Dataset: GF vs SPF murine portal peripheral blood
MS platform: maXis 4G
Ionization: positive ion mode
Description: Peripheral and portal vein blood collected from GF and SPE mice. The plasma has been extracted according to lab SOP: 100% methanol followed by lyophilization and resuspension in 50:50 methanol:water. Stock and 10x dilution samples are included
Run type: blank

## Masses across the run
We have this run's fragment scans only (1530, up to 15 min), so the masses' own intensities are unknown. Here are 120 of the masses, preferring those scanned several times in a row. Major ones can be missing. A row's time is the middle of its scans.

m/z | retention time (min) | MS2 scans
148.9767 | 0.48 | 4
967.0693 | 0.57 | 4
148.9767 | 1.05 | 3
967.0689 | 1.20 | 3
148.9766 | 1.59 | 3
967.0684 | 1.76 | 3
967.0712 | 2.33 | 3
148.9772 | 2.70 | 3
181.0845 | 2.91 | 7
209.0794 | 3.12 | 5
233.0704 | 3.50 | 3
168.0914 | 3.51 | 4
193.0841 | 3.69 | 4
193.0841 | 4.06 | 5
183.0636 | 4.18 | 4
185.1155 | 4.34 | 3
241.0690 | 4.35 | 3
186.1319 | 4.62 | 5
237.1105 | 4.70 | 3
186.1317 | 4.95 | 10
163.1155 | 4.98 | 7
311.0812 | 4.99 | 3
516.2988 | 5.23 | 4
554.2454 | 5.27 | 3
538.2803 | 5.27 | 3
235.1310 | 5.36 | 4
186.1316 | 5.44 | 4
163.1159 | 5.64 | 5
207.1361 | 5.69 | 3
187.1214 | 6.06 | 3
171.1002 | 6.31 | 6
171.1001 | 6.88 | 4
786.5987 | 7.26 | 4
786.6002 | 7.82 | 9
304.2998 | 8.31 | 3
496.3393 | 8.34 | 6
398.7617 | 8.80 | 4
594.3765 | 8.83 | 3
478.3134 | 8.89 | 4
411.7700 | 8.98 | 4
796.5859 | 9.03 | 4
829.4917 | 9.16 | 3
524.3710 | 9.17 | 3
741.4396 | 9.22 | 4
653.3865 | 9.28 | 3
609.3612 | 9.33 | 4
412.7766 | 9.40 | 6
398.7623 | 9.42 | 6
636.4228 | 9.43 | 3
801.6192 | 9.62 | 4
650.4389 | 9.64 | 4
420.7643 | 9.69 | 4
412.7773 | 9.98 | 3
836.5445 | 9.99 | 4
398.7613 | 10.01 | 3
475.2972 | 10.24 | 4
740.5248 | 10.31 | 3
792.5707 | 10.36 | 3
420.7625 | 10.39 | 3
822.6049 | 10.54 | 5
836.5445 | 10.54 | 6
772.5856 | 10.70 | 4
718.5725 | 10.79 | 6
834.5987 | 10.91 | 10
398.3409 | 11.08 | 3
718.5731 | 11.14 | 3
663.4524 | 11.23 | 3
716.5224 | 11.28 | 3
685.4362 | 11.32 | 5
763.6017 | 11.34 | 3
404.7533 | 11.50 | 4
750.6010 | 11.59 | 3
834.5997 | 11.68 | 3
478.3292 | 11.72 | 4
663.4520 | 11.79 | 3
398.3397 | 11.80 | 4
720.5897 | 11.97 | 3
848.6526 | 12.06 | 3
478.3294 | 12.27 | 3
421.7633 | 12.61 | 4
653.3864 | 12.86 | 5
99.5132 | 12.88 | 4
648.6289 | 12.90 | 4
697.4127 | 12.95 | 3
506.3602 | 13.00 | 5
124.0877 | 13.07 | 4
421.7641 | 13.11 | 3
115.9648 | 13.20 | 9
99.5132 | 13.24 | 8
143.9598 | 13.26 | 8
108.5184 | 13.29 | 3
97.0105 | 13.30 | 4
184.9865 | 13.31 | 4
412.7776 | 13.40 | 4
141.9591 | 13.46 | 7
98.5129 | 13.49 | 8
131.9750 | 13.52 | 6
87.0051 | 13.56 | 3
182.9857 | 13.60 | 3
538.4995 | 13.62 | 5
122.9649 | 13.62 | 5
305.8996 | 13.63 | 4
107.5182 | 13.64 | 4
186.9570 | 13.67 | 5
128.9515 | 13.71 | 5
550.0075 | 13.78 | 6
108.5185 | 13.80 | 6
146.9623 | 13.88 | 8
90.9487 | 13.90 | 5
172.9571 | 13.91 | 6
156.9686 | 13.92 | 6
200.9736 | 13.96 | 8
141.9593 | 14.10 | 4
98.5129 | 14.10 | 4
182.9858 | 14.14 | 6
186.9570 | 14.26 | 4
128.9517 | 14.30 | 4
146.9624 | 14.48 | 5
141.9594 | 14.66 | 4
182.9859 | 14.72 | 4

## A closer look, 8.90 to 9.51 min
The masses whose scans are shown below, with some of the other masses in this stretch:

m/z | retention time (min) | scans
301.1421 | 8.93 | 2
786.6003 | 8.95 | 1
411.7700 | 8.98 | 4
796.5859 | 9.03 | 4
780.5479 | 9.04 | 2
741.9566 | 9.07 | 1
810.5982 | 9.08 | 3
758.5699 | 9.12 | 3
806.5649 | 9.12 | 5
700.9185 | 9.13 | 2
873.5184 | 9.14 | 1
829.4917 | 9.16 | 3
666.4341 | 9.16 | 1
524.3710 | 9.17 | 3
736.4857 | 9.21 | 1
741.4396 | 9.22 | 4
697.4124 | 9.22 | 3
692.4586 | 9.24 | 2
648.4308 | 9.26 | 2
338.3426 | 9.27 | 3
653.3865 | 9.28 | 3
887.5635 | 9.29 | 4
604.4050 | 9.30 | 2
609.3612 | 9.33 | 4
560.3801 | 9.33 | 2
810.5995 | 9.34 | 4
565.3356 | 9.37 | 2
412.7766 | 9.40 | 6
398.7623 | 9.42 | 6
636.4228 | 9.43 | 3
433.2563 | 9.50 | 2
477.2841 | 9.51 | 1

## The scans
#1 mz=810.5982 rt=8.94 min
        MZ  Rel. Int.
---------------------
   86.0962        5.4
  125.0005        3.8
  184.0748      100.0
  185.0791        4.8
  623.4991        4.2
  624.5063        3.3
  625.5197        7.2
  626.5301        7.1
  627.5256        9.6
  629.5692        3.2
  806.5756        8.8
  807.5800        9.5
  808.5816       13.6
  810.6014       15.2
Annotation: Likely formula C46H84NO8P ([M+H]+, ion C46H85NO8P+). (p = 0.93).
Fragment ions:
- 86.0962 C5H12N+
- 184.0748 C5H15NO4P+
- 810.6014 C46H85NO8P+ precursor

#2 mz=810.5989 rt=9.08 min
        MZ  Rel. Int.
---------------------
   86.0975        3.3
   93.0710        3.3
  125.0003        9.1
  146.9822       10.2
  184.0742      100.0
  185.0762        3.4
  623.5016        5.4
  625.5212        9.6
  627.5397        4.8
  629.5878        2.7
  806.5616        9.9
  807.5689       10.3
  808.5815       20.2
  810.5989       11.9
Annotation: Likely formula C46H84NO8P ([M+H]+, ion C46H85NO8P+). (p = 0.89). Likely class: Glycerophospholipids.
Fragment ions:
- 125.0003 C2H6O4P+
- 184.0742 C5H15NO4P+
- 623.5016 C34H72O7P+
- 627.5397 C41H71O4+
- 810.5989 C46H85NO8P+ precursor

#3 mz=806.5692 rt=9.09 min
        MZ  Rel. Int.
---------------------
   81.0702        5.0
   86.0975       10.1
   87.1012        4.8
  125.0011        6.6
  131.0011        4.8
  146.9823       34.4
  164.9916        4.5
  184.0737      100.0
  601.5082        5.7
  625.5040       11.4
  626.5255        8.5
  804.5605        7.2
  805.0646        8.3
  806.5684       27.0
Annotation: Likely formula C46H80NO8P ([M+H]+, ion C46H81NO8P+). (p = 0.98). Likely class: Glycerophospholipids.
Fragment ions:
- 81.0702 C6H9+
- 86.0975 C5H12N+
- 125.0011 C2H6O4P+
- 184.0737 C5H15NO4P+
- 806.5684 C46H81NO8P+ precursor

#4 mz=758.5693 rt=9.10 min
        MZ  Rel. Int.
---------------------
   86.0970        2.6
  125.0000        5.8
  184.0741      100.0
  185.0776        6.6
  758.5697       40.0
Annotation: A weak lead: PC 34:2, C42H80NO8P, [M+H]+. (p = 0.54).
Fragment ions:
- 125.0000 C2H6O4P+
- 184.0741 C5H15NO4P+
- 758.5697 C42H81NO8P+ precursor

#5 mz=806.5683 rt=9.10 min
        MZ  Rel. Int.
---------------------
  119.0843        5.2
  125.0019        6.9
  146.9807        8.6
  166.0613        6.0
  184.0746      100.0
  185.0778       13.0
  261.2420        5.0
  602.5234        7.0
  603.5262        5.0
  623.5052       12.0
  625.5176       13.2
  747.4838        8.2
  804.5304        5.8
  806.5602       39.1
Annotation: Probably PC 38:6, C46H80NO8P, as [M+H]+. (p = 0.81).
Fragment ions:
- 184.0746 C5H15NO4P+

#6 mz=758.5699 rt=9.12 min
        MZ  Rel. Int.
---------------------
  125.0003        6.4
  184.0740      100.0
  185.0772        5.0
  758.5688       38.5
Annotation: PC 34:2, C42H80NO8P, [M+H]+; phosphatidylcholine by its class-specific fragments.
Fragment ions:
- 125.0003 C2H6O4P+
- 184.0740 C5H15NO4P+
- 758.5688 C42H81NO8P+ precursor

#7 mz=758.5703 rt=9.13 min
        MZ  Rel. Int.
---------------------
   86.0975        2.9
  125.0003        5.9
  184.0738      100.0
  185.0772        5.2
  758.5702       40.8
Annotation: PC 34:2, C42H80NO8P, [M+H]+; phosphatidylcholine by its class-specific fragments. Sum composition; the individual chains are not resolved.
Fragment ions:
- 125.0003 C2H6O4P+
- 184.0738 C5H15NO4P+
- 758.5702 C42H81NO8P+ precursor

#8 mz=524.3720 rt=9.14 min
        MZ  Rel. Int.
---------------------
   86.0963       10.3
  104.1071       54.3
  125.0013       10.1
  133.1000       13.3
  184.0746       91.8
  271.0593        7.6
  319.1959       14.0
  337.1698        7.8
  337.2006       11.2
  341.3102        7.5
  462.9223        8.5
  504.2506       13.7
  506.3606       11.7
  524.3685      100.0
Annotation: lysophosphatidylcholine; LPC 18:0; C26H54NO7P; [M+H]+.
Fragment ions:
- 86.0963 C5H12N+
- 104.1071 C5H14NO+
- 125.0013 C2H6O4P+
- 184.0746 C5H15NO4P+
- 524.3685 C26H55NO7P+ precursor

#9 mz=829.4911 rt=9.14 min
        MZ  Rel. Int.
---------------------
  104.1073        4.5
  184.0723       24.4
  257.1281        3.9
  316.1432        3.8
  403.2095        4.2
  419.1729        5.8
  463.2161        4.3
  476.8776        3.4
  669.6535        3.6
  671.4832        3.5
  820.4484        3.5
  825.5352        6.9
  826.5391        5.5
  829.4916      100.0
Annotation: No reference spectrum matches. Formula: undetermined.

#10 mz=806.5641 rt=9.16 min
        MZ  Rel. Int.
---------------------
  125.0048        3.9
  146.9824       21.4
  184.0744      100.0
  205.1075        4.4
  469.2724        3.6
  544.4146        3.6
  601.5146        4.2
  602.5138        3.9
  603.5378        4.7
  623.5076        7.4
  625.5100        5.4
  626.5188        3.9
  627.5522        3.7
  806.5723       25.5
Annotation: Likely formula C46H80NO8P ([M+H]+, ion C46H81NO8P+). (p = 0.89). Likely class: Glycerophospholipids.
Fragment ions:
- 184.0744 C5H15NO4P+
- 205.1075 C9H17O5+
- 603.5378 C39H71O4+
- 806.5723 C46H81NO8P+ precursor

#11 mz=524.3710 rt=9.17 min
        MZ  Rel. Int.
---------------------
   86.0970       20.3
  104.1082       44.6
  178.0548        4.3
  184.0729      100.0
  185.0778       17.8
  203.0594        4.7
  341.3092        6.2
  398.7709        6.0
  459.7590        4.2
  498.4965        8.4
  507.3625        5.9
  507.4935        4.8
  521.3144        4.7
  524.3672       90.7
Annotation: Fragments are those of a lysophosphatidylcholine. Mass fits LPC 18:0, C26H54NO7P, as [M+H]+.
Fragment ions:
- 86.0970 C5H12N+
- 104.1082 C5H14NO+

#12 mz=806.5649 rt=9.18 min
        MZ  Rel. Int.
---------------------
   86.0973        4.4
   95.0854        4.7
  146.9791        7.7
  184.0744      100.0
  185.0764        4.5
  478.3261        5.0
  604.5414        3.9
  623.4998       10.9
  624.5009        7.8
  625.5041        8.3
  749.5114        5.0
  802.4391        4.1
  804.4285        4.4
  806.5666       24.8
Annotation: Likely formula C46H80NO8P ([M+H]+, ion C46H81NO8P+). (p = 0.88). Likely class: Glycerophospholipids. This scan alone may not settle the call.
Fragment ions:
- 86.0973 C5H12N+
- 95.0854 C7H11+
- 184.0744 C5H15NO4P+
- 806.5666 C46H81NO8P+ precursor

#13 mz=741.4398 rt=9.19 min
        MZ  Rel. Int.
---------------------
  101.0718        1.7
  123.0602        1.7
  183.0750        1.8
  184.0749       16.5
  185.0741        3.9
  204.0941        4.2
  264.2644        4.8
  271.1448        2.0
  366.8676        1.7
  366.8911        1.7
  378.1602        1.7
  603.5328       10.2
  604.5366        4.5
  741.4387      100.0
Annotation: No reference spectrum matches. Formula: undetermined.

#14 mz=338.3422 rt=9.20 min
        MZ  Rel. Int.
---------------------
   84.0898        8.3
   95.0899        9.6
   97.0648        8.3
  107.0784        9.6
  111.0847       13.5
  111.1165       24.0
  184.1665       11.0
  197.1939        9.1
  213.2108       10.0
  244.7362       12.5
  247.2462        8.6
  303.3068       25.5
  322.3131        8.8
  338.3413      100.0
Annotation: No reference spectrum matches. Formula: undetermined. Precursor loses H2O + NH3 to 303.3068.

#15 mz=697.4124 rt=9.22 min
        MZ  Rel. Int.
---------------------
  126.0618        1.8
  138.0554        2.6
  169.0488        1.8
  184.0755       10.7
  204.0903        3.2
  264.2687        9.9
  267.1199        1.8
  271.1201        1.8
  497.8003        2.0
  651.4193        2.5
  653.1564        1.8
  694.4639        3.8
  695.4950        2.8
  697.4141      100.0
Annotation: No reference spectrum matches. Formula: undetermined.

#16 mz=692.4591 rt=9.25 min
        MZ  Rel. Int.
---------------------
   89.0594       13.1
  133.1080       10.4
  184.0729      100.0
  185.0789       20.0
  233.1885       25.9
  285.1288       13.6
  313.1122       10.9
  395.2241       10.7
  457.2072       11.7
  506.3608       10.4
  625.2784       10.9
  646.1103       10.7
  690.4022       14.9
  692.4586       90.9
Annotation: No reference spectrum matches. Formula: undetermined.

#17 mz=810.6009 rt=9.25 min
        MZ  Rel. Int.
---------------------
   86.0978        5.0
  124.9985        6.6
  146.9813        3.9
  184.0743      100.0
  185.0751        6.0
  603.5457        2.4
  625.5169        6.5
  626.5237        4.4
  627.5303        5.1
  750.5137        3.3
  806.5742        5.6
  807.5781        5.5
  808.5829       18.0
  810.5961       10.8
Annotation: Likely formula C46H84NO8P ([M+H]+, ion C46H85NO8P+). (p = 0.92). Likely class: Glycerophospholipids.
Fragment ions:
- 86.0978 C5H12N+
- 184.0743 C5H15NO4P+
- 625.5169 C34H74O7P+
- 810.5961 C46H85NO8P+ precursor

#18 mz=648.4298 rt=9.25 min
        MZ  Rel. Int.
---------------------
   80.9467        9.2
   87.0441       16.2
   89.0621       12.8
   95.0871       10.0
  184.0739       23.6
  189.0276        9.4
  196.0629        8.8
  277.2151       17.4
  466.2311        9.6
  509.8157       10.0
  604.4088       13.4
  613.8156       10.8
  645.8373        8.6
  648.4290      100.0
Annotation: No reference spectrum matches. Formula: undetermined.

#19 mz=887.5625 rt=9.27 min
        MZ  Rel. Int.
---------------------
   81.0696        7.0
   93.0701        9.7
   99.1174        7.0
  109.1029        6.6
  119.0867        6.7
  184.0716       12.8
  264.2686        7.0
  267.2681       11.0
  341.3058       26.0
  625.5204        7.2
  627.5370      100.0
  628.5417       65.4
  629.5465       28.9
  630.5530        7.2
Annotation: Probably PI 38:4, C47H83O13P, as [M+H]+. (p = 0.85).
Fragment ions:
- 81.0696 C6H9+
- 93.0701 C7H9+
- 99.1174 C7H15+
- 119.0867 C9H11+
- 341.3058 C21H41O3+
- 627.5370 C41H71O4+

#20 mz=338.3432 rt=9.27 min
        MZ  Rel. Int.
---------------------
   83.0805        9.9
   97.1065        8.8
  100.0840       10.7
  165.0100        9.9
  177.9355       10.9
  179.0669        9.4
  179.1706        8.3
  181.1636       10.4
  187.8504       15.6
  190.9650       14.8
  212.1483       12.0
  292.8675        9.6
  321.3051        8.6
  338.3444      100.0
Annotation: Ion formula C22H44NO+; adduct and structure open. This scan alone may not settle the call.

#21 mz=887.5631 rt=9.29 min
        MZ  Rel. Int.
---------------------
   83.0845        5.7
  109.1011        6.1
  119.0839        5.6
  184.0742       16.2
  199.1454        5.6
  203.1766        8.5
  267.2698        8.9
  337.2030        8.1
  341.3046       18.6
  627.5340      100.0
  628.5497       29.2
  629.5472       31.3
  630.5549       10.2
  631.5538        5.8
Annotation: Likely formula C47H83O13P ([M+H]+, ion C47H84O13P+). (p = 0.92). Likely class: Glycerophospholipids.
Fragment ions:
- 109.1011 C8H13+
- 267.2698 C18H35O+
- 337.2030 C19H29O5+
- 628.5497 C41H72O4+•

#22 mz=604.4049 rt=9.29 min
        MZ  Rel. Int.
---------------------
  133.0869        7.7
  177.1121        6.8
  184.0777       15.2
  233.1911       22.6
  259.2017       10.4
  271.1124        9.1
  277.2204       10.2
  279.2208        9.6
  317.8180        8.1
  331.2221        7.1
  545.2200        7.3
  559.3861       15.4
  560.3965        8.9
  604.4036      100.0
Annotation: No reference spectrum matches. Formula: undetermined. Precursor loses CH3NO to 559.3861.

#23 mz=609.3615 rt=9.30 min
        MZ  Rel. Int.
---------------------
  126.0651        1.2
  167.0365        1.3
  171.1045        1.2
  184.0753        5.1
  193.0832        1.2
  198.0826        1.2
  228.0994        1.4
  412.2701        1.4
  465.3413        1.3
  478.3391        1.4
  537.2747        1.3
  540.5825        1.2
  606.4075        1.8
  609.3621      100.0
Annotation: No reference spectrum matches. Formula: undetermined.

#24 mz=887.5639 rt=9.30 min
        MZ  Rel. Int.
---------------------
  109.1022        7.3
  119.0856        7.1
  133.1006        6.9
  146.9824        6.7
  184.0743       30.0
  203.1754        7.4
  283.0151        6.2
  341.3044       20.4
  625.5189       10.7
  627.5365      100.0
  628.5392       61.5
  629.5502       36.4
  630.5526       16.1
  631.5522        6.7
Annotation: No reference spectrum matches. Formula: undetermined.

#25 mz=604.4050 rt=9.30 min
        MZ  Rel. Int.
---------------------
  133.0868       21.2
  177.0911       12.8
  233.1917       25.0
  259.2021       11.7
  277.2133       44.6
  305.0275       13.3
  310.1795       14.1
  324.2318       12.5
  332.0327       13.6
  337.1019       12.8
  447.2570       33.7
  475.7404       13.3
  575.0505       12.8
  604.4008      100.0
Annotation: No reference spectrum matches. Formula: undetermined.

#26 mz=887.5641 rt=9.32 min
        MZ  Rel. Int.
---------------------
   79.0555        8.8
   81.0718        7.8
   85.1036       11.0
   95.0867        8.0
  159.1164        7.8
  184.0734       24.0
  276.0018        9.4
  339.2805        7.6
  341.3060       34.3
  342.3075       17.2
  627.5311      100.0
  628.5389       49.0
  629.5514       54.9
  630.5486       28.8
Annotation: Probably PI 38:4, C47H83O13P, as [M+H]+. (p = 0.75).
Fragment ions:
- 79.0555 C6H7+
- 95.0867 C7H11+
- 341.3060 C21H41O3+
- 629.5514 C41H73O4+

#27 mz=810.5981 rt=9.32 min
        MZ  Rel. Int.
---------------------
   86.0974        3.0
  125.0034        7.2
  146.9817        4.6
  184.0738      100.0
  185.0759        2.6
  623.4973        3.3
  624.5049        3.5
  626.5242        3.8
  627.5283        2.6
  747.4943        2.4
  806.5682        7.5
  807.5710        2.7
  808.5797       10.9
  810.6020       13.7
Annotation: Likely formula C46H84NO8P ([M+H]+, ion C46H85NO8P+). (p = 0.91).
Fragment ions:
- 184.0738 C5H15NO4P+
- 810.6020 C46H85NO8P+ precursor

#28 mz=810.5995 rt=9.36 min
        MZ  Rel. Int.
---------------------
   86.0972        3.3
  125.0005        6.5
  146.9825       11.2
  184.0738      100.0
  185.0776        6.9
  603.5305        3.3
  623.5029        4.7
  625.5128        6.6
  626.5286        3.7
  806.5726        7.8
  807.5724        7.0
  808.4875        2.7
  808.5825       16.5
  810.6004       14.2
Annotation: Likely formula C46H84NO8P ([M+H]+, ion C46H85NO8P+). (p = 0.92). Likely class: Glycerophospholipids.
Fragment ions:
- 125.0005 C2H6O4P+
- 184.0738 C5H15NO4P+
- 623.5029 C34H72O7P+
- 810.6004 C46H85NO8P+ precursor

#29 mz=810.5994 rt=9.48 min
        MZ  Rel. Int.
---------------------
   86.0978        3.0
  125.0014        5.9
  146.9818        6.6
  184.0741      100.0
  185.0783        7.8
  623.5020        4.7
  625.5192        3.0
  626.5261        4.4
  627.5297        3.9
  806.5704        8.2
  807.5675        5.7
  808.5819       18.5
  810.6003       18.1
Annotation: Likely formula C46H84NO8P ([M+H]+, ion C46H85NO8P+). (p = 0.92). Likely class: Glycerophospholipids.
Fragment ions:
- 125.0014 C2H6O4P+
- 184.0741 C5H15NO4P+
- 623.5020 C34H72O7P+
- 810.6003 C46H85NO8P+ precursor

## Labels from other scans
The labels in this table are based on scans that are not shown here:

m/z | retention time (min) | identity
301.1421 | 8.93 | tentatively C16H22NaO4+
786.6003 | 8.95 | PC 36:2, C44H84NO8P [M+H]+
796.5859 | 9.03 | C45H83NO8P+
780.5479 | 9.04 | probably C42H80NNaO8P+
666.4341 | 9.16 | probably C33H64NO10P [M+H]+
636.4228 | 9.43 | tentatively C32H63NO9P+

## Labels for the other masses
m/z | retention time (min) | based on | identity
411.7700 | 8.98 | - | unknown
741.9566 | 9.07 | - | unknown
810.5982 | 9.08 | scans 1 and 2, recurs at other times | probably C46H84NO8P [M+H]+ (perhaps background, or a peak's tail)
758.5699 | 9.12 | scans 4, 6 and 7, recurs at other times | PC 34:2, C42H80NO8P [M+H]+ (perhaps background, or a peak's tail)
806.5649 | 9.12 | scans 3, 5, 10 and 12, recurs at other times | likely PC 38:6, C46H80NO8P [M+H]+ (perhaps background, or a peak's tail)
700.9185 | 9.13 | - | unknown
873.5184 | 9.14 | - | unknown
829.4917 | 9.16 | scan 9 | unknown
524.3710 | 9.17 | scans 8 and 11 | LPC 18:0, C26H54NO7P [M+H]+
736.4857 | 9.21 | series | probably a PEG-type polymer or detergent, one of a series with steps of C2H4O
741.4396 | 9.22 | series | probably a PEG-type polymer or detergent, one of a series with steps of C2H4O
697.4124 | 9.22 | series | probably a PEG-type polymer or detergent, one of a series with steps of C2H4O
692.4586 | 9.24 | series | probably a PEG-type polymer or detergent, one of a series with steps of C2H4O
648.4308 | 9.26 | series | probably a PEG-type polymer or detergent, one of a series with steps of C2H4O
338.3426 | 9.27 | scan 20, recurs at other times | probably C22H44NO+ (perhaps background, or a peak's tail)
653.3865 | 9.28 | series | probably a PEG-type polymer or detergent, one of a series with steps of C2H4O
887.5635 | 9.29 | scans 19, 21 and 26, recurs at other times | likely PI 38:4, C47H83O13P [M+H]+ (perhaps background, or a peak's tail)
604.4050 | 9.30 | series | probably a PEG-type polymer or detergent, one of a series with steps of C2H4O
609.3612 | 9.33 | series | probably a PEG-type polymer or detergent, one of a series with steps of C2H4O
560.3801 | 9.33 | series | probably a PEG-type polymer or detergent, one of a series with steps of C2H4O
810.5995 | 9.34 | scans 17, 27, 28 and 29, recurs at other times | probably C46H84NO8P [M+H]+ (perhaps background, or a peak's tail)
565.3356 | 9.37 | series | probably a PEG-type polymer or detergent, one of a series with steps of C2H4O
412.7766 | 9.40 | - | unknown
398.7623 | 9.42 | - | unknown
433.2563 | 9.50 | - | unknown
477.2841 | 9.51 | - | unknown